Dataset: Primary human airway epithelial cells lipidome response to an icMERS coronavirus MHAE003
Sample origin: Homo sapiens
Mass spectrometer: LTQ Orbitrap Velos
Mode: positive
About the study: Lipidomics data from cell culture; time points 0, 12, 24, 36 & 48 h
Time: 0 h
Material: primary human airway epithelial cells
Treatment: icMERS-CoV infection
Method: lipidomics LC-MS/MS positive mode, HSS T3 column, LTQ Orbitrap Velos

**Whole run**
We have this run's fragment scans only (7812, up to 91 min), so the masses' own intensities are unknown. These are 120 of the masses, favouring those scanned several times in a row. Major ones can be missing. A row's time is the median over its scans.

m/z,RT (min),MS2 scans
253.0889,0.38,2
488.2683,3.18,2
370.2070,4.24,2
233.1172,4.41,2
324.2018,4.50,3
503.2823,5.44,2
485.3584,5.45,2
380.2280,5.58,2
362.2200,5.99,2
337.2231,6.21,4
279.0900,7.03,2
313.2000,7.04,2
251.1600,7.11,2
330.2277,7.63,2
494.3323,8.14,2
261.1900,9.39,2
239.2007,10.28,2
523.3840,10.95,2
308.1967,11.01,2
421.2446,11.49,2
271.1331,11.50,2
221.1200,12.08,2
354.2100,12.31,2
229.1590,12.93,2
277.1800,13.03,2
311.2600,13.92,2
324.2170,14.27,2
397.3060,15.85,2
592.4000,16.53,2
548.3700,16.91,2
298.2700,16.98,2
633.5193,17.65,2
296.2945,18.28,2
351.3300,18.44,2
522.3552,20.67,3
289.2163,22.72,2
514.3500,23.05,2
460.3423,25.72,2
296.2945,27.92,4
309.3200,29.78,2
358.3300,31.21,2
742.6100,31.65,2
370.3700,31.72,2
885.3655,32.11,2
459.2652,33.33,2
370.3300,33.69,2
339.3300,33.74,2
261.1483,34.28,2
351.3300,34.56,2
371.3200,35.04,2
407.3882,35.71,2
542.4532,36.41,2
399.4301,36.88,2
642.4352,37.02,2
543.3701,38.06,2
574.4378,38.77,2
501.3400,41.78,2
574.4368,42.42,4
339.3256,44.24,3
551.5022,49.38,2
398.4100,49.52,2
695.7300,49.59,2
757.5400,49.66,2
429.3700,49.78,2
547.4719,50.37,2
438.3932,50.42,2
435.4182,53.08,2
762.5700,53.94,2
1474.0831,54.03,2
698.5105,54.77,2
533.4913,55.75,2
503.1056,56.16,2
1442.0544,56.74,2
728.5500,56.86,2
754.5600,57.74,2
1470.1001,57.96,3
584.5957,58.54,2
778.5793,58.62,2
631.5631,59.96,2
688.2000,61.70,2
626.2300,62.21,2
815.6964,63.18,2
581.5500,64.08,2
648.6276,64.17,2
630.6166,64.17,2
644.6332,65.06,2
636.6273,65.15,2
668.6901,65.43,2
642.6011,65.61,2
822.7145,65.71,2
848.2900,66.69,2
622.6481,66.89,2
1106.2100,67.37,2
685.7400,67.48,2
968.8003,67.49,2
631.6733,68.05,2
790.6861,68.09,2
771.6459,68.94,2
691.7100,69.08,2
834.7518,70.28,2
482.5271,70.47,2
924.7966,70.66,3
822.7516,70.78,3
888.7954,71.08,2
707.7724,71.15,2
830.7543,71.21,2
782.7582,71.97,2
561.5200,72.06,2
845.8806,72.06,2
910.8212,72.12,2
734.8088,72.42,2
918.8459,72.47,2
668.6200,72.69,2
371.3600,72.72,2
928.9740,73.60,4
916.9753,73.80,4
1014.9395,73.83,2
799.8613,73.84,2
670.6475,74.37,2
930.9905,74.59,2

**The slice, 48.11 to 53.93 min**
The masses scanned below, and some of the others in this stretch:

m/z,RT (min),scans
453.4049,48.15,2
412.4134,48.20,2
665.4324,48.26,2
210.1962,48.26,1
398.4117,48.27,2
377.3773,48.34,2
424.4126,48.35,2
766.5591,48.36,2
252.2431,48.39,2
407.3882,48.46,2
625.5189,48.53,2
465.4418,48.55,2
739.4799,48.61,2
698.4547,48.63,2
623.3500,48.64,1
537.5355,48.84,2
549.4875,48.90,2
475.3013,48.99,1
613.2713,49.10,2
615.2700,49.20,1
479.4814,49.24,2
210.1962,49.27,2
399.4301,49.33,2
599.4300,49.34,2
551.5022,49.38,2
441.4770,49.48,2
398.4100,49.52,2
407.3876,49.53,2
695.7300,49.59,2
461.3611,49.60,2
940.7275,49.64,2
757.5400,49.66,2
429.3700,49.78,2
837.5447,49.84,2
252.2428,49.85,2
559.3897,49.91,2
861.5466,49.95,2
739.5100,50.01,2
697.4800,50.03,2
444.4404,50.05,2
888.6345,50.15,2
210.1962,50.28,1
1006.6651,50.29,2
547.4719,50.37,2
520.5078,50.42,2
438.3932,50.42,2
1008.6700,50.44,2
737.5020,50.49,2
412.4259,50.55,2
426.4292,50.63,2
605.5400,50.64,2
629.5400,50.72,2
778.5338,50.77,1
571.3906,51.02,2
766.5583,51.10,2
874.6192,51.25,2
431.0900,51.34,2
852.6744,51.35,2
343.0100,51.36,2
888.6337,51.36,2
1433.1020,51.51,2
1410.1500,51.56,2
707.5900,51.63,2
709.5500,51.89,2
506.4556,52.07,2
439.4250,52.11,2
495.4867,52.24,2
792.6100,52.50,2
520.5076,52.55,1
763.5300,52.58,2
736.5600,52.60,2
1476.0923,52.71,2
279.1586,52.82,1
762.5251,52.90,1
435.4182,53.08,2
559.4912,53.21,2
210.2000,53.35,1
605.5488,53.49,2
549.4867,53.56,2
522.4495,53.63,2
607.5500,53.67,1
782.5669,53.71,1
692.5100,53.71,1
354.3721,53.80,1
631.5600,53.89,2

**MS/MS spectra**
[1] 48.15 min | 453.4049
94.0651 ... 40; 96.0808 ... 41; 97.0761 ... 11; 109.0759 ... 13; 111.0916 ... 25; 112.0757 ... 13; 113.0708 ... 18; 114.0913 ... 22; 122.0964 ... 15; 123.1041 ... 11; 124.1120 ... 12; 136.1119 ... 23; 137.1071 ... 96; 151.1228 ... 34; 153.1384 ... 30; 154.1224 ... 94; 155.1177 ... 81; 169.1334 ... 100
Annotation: Composition C27H53N2O3+; not identified further. Estimated probability 0.93. Likely class: Fatty Acyls.
Assigned peaks:
m/z 94.0651 C6H8N+
m/z 96.0808 C6H10N+
m/z 97.0761 C5H9N2+
m/z 109.0759 C6H9N2+
m/z 111.0916 C6H11N2+
m/z 112.0757 C6H10NO+
m/z 113.0708 C5H9N2O+
m/z 114.0913 C6H12NO+
m/z 122.0964 C8H12N+
m/z 124.1120 C8H14N+
m/z 136.1119 C9H14N+
m/z 137.1071 C8H13N2+
m/z 151.1228 C9H15N2+
m/z 153.1384 C9H17N2+
m/z 154.1224 C9H16NO+
m/z 155.1177 C8H15N2O+
m/z 169.1334 C9H17N2O+

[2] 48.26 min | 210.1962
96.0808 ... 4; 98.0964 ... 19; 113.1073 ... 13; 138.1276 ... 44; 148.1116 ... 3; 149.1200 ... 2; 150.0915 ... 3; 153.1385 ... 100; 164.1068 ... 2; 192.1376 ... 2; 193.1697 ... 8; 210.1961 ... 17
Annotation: Likely formula C12H23N3 ([M+H]+, ion C12H24N3+). Estimated probability 0.85.
Assigned peaks:
m/z 96.0808 C6H10N+
m/z 98.0964 C6H12N+
m/z 113.1073 C6H13N2+ loss of C6H11N
m/z 138.1276 C9H16N+ loss of C3H8N2
m/z 153.1385 C9H17N2+ loss of C3H7N
m/z 193.1697 C12H21N2+ loss of NH3
m/z 210.1961 precursor

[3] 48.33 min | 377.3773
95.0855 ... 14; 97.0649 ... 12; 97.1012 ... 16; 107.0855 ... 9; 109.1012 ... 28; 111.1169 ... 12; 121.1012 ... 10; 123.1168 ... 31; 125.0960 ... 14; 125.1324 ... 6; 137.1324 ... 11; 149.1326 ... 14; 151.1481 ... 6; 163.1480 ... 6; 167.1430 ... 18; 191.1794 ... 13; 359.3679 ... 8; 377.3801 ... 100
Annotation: Best ion formula, uncertain: C26H49O+. Estimated probability 0.81.
Assigned peaks:
m/z 95.0855 C7H11+
m/z 97.0649 C6H9O+
m/z 97.1012 C7H13+
m/z 107.0855 C8H11+
m/z 109.1012 C8H13+
m/z 111.1169 C8H15+
m/z 121.1012 C9H13+
m/z 123.1168 C9H15+
m/z 125.0960 C8H13O+
m/z 125.1324 C9H17+
m/z 137.1324 C10H17+
m/z 149.1326 C11H17+
m/z 151.1481 C11H19+
m/z 163.1480 C12H19+
m/z 167.1430 C11H19O+
m/z 191.1794 C14H23+
m/z 359.3679 C26H47+ loss of H2O
m/z 377.3801 precursor

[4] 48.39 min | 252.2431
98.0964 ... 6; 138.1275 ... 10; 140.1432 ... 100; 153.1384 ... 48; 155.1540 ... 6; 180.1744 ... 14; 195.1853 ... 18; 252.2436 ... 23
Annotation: Likely formula C15H29N3 ([M+H]+, ion C15H30N3+). Estimated probability 0.98.
Assigned peaks:
m/z 98.0964 C6H12N+
m/z 138.1275 C9H16N+
m/z 140.1432 C9H18N+
m/z 153.1384 C9H17N2+ loss of C6H13N
m/z 155.1540 C9H19N2+ loss of C6H11N
m/z 180.1744 C12H22N+ loss of C3H8N2
m/z 195.1853 C12H23N2+ loss of C3H7N
m/z 252.2436 precursor

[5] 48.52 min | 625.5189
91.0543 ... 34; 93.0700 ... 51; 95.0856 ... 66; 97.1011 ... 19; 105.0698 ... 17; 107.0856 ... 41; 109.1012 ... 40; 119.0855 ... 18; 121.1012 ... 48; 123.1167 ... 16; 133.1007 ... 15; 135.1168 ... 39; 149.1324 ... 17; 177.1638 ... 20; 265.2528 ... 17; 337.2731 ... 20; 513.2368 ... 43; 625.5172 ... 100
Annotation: Best ion formula, uncertain: C41H69O4+.
Assigned peaks:
m/z 91.0543 C7H7+
m/z 93.0700 C7H9+
m/z 95.0856 C7H11+
m/z 97.1011 C7H13+
m/z 105.0698 C8H9+
m/z 107.0856 C8H11+
m/z 109.1012 C8H13+
m/z 119.0855 C9H11+
m/z 121.1012 C9H13+
m/z 123.1167 C9H15+
m/z 133.1007 C10H13+
m/z 135.1168 C10H15+
m/z 149.1324 C11H17+
m/z 177.1638 C13H21+
m/z 265.2528 C18H33O+
m/z 337.2731 C21H37O3+
m/z 625.5172 precursor

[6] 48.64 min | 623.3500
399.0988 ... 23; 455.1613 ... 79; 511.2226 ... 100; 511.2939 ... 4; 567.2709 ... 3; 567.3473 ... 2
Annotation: Formula candidates: C37H52O6P+, score 0.11.

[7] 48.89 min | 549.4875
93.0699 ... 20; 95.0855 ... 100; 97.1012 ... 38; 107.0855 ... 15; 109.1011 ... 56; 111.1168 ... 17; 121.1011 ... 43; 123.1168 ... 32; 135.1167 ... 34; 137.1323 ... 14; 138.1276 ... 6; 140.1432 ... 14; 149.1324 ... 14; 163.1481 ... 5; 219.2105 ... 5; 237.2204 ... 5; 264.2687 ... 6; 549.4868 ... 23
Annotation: Likely formula C35H66O5 ([M+H-H2O]+, ion C35H65O4+). Estimated probability 0.91. Likely class: Glycerolipids.
Assigned peaks:
m/z 93.0699 C7H9+
m/z 95.0855 C7H11+
m/z 97.1012 C7H13+
m/z 107.0855 C8H11+
m/z 109.1011 C8H13+
m/z 111.1168 C8H15+
m/z 121.1011 C9H13+
m/z 123.1168 C9H15+
m/z 135.1167 C10H15+
m/z 137.1323 C10H17+
m/z 149.1324 C11H17+
m/z 163.1481 C12H19+
m/z 219.2105 C16H27+
m/z 237.2204 C16H29O+
m/z 549.4868 precursor

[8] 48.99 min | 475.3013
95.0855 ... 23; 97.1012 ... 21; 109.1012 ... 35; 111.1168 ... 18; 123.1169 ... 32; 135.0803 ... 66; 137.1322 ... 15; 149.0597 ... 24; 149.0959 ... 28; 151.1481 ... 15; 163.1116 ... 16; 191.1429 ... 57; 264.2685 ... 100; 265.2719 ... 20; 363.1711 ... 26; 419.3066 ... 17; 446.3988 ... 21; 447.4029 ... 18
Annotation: Low-mass fragments fit 151.1481 C11H19+, 137.1322 C10H17+, 123.1169 C9H15+, 111.1168 C8H15+, 109.1012 C8H13+, 97.1012 C7H13+, 95.0855 C7H11+.

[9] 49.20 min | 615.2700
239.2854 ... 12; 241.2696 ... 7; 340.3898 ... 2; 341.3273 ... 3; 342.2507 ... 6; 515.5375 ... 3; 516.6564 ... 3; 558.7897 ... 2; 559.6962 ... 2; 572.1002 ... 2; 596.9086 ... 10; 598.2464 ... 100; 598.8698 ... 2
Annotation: Formula candidates: C23H43N4O15+, score 0.31; C35H39N2O8+, score 0.17; C27H43N4O10S+, score 0.15. Neutral losses: NH3 to 598.2464.

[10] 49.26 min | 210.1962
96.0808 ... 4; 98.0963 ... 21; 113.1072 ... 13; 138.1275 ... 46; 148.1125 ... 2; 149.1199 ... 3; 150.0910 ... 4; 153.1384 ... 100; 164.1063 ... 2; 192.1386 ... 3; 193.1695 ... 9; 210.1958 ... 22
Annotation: Likely formula C12H23N3 ([M+H]+, ion C12H24N3+). Estimated probability 0.85.
Assigned peaks:
m/z 96.0808 C6H10N+
m/z 98.0963 C6H12N+
m/z 113.1072 C6H13N2+ loss of C6H11N
m/z 138.1275 C9H16N+ loss of C3H8N2
m/z 153.1384 C9H17N2+ loss of C3H7N
m/z 193.1695 C12H21N2+ loss of NH3
m/z 210.1958 precursor

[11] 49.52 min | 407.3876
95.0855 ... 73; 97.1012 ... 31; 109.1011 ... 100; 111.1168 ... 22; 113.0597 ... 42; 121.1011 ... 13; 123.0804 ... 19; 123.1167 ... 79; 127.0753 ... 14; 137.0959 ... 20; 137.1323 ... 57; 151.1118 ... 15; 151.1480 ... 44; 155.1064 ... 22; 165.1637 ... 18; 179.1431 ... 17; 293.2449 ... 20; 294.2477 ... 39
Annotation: Likely formula C27H50O2 ([M+H]+, ion C27H51O2+). Estimated probability 0.91.
Possible structures for C27H50O2 [M+H]+ (probability):
CCCCCCCCCCCCCCCCCCCCCCC1=CC(C)OC1=O (in silico), p=0.07
something else, p=0.93
Assigned peaks:
m/z 95.0855 C7H11+
m/z 97.1012 C7H13+
m/z 109.1011 C8H13+
m/z 111.1168 C8H15+
m/z 113.0597 C6H9O2+
m/z 121.1011 C9H13+
m/z 123.0804 C8H11O+
m/z 123.1167 C9H15+
m/z 127.0753 C7H11O2+
m/z 137.0959 C9H13O+
m/z 137.1323 C10H17+
m/z 151.1118 C10H15O+
m/z 151.1480 C11H19+
m/z 155.1064 C9H15O2+
m/z 165.1637 C12H21+
m/z 179.1431 C12H19O+

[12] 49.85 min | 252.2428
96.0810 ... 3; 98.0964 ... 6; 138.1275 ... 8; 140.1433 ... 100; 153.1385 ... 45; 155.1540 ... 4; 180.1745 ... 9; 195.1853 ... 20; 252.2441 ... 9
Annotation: Likely formula C15H29N3 ([M+H]+, ion C15H30N3+). Estimated probability 0.98.
Assigned peaks:
m/z 98.0964 C6H12N+
m/z 138.1275 C9H16N+
m/z 140.1433 C9H18N+
m/z 153.1385 C9H17N2+ loss of C6H13N
m/z 155.1540 C9H19N2+ loss of C6H11N
m/z 180.1745 C12H22N+ loss of C3H8N2
m/z 195.1853 C12H23N2+ loss of C3H7N
m/z 252.2441 precursor

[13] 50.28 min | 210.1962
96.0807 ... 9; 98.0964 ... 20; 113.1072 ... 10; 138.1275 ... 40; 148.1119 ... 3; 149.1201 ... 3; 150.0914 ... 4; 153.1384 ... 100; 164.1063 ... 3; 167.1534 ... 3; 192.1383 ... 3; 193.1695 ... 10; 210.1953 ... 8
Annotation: Likely formula C12H23N3 ([M+H]+, ion C12H24N3+). Estimated probability 0.85.
Assigned peaks:
m/z 96.0807 C6H10N+
m/z 98.0964 C6H12N+
m/z 113.1072 C6H13N2+ loss of C6H11N
m/z 138.1275 C9H16N+ loss of C3H8N2
m/z 153.1384 C9H17N2+ loss of C3H7N
m/z 193.1695 C12H21N2+ loss of NH3
m/z 210.1953 precursor

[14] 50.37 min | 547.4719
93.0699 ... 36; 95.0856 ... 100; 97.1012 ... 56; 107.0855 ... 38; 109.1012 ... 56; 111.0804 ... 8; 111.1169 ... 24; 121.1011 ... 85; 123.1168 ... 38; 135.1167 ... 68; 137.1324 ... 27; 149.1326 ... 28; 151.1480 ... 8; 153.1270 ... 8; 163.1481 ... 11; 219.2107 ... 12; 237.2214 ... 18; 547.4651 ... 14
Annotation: Likely formula C35H64O5 ([M+H-H2O]+, ion C35H63O4+). Estimated probability 0.91. Likely class: Glycerolipids.
Assigned peaks:
m/z 93.0699 C7H9+
m/z 95.0856 C7H11+
m/z 97.1012 C7H13+
m/z 107.0855 C8H11+
m/z 109.1012 C8H13+
m/z 111.0804 C7H11O+
m/z 111.1169 C8H15+
m/z 121.1011 C9H13+
m/z 123.1168 C9H15+
m/z 135.1167 C10H15+
m/z 137.1324 C10H17+
m/z 149.1326 C11H17+
m/z 151.1480 C11H19+
m/z 153.1270 C10H17O+
m/z 163.1481 C12H19+
m/z 219.2107 C16H27+
m/z 237.2214 C16H29O+
m/z 547.4651 precursor

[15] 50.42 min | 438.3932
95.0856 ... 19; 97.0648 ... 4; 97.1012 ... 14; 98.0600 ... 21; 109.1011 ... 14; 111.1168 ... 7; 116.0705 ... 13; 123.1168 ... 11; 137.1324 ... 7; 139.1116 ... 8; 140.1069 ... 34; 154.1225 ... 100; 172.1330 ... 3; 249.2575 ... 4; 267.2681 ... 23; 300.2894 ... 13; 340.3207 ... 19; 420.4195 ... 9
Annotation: Likely formula C27H51NO3 ([M+H]+, ion C27H52NO3+). Estimated probability 0.92. Likely class: Fatty Acyls.
Possible structures for C27H51NO3 [M+H]+ (probability):
CCCCCCCCCCCCCCCCCC(=O)ON1C(C)(C)CC(=O)CC1(C)C (in silico), p=0.17
something else, p=0.83
Assigned peaks:
m/z 95.0856 C7H11+
m/z 97.1012 C7H13+
m/z 98.0600 C5H8NO+
m/z 109.1011 C8H13+
m/z 111.1168 C8H15+
m/z 116.0705 C5H10NO2+
m/z 123.1168 C9H15+
m/z 137.1324 C10H17+
m/z 139.1116 C9H15O+
m/z 140.1069 C8H14NO+
m/z 154.1225 C9H16NO+
m/z 267.2681 C18H35O+
m/z 300.2894 C18H38NO2+
m/z 340.3207 C21H42NO2+ loss of C6H10O

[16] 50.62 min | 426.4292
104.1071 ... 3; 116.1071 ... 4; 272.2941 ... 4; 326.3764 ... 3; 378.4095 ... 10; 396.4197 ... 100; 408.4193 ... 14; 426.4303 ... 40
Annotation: Likely formula C27H55NO2 ([M+H]+, ion C27H56NO2+). Estimated probability 0.95.
Assigned peaks:
m/z 116.1071 C6H14NO+
m/z 378.4095 C26H52N+ loss of CH4O2
m/z 396.4197 C26H54NO+ loss of CH2O
m/z 408.4193 C27H54NO+ loss of H2O
m/z 426.4303 precursor

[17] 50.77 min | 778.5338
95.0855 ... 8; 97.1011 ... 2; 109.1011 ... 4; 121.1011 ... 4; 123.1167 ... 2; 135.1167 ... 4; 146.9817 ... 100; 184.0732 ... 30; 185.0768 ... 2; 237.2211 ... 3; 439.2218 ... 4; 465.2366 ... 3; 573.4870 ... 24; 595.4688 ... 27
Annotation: Best ion formula, uncertain: C42H78NNaO8P+. Estimated probability 0.51.
Assigned peaks:
m/z 95.0855 C7H11+
m/z 109.1011 C8H13+
m/z 121.1011 C9H13+
m/z 146.9817 C2H5NaO4P+

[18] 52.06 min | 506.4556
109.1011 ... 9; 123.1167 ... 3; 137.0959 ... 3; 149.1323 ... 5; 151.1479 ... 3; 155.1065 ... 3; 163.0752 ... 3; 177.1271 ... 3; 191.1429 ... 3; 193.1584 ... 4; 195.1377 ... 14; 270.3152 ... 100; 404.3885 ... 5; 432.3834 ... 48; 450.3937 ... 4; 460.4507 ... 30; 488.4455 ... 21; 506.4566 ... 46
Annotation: Likely formula C32H59NO3 ([M+H]+, ion C32H60NO3+). Estimated probability 0.99.
Assigned peaks:
m/z 109.1011 C8H13+
m/z 149.1323 C11H17+
m/z 193.1584 C13H21O+
m/z 195.1377 C12H19O2+
m/z 270.3152 C18H40N+
m/z 404.3885 C27H50NO+
m/z 432.3834 C28H50NO2+ loss of C4H10O
m/z 450.3937 C28H52NO3+ loss of C4H8
m/z 460.4507 C31H58NO+ loss of CH2O2
m/z 488.4455 C32H58NO2+ loss of H2O
m/z 506.4566 precursor

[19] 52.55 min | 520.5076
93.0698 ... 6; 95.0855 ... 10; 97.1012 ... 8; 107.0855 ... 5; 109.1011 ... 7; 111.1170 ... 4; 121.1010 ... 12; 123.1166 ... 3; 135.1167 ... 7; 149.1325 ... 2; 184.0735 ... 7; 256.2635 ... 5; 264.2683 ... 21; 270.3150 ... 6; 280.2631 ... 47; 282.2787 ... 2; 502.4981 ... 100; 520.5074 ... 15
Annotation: Composition C34H66NO2+; not identified further. Estimated probability 1.00. Likely class: Sphingolipids.
Assigned peaks:
m/z 93.0698 C7H9+
m/z 95.0855 C7H11+
m/z 97.1012 C7H13+
m/z 107.0855 C8H11+
m/z 109.1011 C8H13+
m/z 121.1010 C9H13+
m/z 135.1167 C10H15+
m/z 256.2635 C16H34NO+
m/z 264.2683 C18H34N+
m/z 270.3150 C18H40N+
m/z 280.2631 C18H34NO+
m/z 502.4981 C34H64NO+ loss of H2O
m/z 520.5074 precursor

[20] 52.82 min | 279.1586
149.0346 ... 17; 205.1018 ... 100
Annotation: Best ion formula, uncertain: C16H23O4+.

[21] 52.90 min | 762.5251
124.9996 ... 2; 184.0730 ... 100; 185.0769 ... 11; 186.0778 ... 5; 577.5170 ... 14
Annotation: Likely formula C40H76NO10P ([M+H]+, ion C40H77NO10P+). Estimated probability 1.00. Likely class: Glycerophospholipids.
Assigned peaks:
m/z 184.0730 C5H15NO4P+
m/z 577.5170 C37H69O4+

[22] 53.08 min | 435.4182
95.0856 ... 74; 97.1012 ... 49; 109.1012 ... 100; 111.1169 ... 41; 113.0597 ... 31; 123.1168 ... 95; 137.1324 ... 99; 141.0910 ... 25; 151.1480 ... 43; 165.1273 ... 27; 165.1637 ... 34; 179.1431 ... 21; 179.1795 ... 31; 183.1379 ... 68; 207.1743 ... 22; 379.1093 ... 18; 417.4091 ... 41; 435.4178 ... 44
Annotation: Composition C29H55O2+; not identified further. Estimated probability 0.93.
Assigned peaks:
m/z 95.0856 C7H11+
m/z 97.1012 C7H13+
m/z 109.1012 C8H13+
m/z 111.1169 C8H15+
m/z 113.0597 C6H9O2+
m/z 123.1168 C9H15+
m/z 137.1324 C10H17+
m/z 141.0910 C8H13O2+
m/z 151.1480 C11H19+
m/z 165.1273 C11H17O+
m/z 165.1637 C12H21+
m/z 179.1431 C12H19O+
m/z 179.1795 C13H23+
m/z 183.1379 C11H19O2+
m/z 207.1743 C14H23O+
m/z 417.4091 C29H53O+ loss of H2O
m/z 435.4178 precursor

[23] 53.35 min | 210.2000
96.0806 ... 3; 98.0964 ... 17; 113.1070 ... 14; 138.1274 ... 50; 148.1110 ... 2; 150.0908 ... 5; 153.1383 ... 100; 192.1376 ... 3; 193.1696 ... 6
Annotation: No confident match or formula.

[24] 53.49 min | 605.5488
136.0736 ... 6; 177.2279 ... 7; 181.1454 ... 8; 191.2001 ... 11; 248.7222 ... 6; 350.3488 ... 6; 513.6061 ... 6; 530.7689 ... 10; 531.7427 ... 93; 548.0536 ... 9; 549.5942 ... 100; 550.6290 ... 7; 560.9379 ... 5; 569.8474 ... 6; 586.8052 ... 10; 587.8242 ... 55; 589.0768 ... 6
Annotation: Composition C39H73O4+; not identified further. This scan alone may not settle the call.

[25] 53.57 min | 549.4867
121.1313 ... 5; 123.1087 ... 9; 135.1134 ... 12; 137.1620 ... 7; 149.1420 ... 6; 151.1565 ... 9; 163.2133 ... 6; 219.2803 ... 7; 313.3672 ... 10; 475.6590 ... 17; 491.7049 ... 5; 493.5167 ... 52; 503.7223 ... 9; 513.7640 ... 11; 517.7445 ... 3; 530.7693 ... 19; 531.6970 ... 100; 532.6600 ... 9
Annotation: Composition C35H65O4+; not identified further. This scan alone may not settle the call.

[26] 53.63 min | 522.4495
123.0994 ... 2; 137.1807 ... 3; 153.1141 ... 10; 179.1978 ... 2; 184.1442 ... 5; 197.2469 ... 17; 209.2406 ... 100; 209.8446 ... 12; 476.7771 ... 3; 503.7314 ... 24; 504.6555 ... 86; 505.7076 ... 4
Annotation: Composition C32H60NO4+; not identified further. This scan alone may not settle the call. Some main peaks are unassigned, so the spectrum may be mixed.

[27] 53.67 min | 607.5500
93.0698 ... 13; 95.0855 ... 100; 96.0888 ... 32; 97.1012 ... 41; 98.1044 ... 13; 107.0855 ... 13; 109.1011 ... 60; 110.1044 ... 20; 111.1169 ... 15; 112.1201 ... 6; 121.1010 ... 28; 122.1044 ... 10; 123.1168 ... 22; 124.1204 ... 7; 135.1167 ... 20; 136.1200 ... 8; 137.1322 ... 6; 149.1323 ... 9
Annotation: Low-mass fragments fit 149.1323 C11H17+, 137.1322 C10H17+, 135.1167 C10H15+, 123.1168 C9H15+, 121.1010 C9H13+, 111.1169 C8H15+, 109.1011 C8H13+, 107.0855 C8H11+, 97.1012 C7H13+, 95.0855 C7H11+, 93.0698 C7H9+.

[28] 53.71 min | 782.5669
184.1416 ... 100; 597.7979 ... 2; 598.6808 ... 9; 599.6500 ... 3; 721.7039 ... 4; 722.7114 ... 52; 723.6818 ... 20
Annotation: Best ion formula, uncertain: C44H81NO8P+. Some main peaks are unassigned, so the spectrum may be mixed.

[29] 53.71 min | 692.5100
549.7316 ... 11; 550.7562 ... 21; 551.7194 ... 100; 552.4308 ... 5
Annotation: Best ion formula, uncertain: C40H70NO8+. This scan alone may not settle the call. Some main peaks are unassigned, so the spectrum may be mixed.

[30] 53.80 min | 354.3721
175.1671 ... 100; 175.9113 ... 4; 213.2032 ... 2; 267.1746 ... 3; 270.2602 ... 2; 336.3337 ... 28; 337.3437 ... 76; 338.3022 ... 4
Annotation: Best ion formula, uncertain: C23H48NO+. Some main peaks are unassigned, so the spectrum may be mixed.

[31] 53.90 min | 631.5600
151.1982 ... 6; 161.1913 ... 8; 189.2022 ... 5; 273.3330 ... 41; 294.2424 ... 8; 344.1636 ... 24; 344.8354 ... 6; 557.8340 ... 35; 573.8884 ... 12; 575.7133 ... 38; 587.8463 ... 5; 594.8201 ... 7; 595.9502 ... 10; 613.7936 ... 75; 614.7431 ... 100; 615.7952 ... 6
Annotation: Best ion formula, uncertain: C41H75O4+. This scan alone may not settle the call. Some main peaks are unassigned, so the spectrum may be mixed.

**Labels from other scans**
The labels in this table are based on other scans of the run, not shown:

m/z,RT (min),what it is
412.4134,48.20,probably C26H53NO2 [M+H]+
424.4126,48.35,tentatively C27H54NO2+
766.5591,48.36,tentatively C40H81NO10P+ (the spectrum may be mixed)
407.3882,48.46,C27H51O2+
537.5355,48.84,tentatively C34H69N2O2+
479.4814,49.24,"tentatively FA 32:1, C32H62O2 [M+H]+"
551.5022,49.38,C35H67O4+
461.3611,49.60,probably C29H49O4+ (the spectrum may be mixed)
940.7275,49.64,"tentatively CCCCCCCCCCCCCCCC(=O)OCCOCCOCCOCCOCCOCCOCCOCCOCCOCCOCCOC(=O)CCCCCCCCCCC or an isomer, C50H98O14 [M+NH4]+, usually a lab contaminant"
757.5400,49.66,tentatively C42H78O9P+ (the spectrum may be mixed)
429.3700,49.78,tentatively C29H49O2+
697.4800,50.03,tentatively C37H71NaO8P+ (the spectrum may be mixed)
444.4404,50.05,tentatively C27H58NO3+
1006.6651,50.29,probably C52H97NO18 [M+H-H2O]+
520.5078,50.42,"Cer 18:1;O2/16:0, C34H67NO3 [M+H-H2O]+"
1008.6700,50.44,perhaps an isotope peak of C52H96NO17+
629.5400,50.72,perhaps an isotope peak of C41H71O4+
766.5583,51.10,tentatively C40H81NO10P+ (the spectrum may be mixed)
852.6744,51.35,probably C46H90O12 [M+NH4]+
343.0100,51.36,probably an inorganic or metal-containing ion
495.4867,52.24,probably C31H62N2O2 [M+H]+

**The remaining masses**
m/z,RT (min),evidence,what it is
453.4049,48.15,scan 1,C27H53N2O3+
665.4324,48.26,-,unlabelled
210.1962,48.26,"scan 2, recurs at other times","probably C12H23N3 [M+H]+ (perhaps background, or a peak's tail)"
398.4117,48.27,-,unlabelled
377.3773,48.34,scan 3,tentatively C26H49O+
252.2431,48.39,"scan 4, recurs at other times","probably C15H29N3 [M+H]+ (perhaps background, or a peak's tail)"
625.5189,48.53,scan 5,tentatively C41H69O4+
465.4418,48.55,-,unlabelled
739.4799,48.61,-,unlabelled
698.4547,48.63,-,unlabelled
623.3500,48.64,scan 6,unlabelled
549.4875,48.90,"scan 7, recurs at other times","probably C35H66O5 [M+H-H2O]+ (perhaps background, or a peak's tail)"
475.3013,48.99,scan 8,unlabelled
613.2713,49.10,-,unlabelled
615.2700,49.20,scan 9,unlabelled
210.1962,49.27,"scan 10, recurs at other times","probably C12H23N3 [M+H]+ (perhaps background, or a peak's tail)"
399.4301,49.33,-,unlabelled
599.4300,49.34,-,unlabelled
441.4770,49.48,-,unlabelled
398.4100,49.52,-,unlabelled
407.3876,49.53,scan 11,probably C27H50O2 [M+H]+
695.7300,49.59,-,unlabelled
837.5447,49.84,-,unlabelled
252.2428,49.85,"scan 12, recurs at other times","probably C15H29N3 [M+H]+ (perhaps background, or a peak's tail)"
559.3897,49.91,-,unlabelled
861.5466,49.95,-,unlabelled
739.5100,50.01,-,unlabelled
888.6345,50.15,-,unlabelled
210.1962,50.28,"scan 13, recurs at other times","probably C12H23N3 [M+H]+ (perhaps background, or a peak's tail)"
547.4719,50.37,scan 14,probably C35H64O5 [M+H-H2O]+
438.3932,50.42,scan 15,probably C27H51NO3 [M+H]+
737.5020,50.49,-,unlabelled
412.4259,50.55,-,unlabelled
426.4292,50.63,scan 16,probably C27H55NO2 [M+H]+
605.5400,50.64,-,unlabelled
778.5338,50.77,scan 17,tentatively C42H78NNaO8P+
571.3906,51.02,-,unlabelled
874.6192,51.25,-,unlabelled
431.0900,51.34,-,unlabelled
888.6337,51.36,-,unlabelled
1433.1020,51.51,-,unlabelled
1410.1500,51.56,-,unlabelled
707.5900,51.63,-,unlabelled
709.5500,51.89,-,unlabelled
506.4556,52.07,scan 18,probably C32H59NO3 [M+H]+
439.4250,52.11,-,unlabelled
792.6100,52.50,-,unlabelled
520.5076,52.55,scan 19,C34H66NO2+
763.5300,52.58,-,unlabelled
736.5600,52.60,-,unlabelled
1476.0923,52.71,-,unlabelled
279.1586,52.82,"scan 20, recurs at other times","tentatively C16H23O4+ (perhaps background, or a peak's tail)"
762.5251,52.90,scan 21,probably C40H76NO10P [M+H]+
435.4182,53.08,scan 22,C29H55O2+
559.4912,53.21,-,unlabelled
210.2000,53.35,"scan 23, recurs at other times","unlabelled (perhaps background, or a peak's tail)"
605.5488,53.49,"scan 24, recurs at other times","probably C39H73O4+ (perhaps background, or a peak's tail)"
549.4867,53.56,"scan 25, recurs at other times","probably C35H65O4+ (perhaps background, or a peak's tail)"
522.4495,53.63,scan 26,probably C32H60NO4+ (the spectrum may be mixed)
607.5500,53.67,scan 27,unlabelled
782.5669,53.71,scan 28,tentatively C44H81NO8P+ (the spectrum may be mixed)
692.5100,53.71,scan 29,tentatively C40H70NO8+ (the spectrum may be mixed)
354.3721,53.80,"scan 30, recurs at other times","tentatively C23H48NO+ (the spectrum may be mixed) (perhaps background, or a peak's tail)"
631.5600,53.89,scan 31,tentatively C41H75O4+ (the spectrum may be mixed)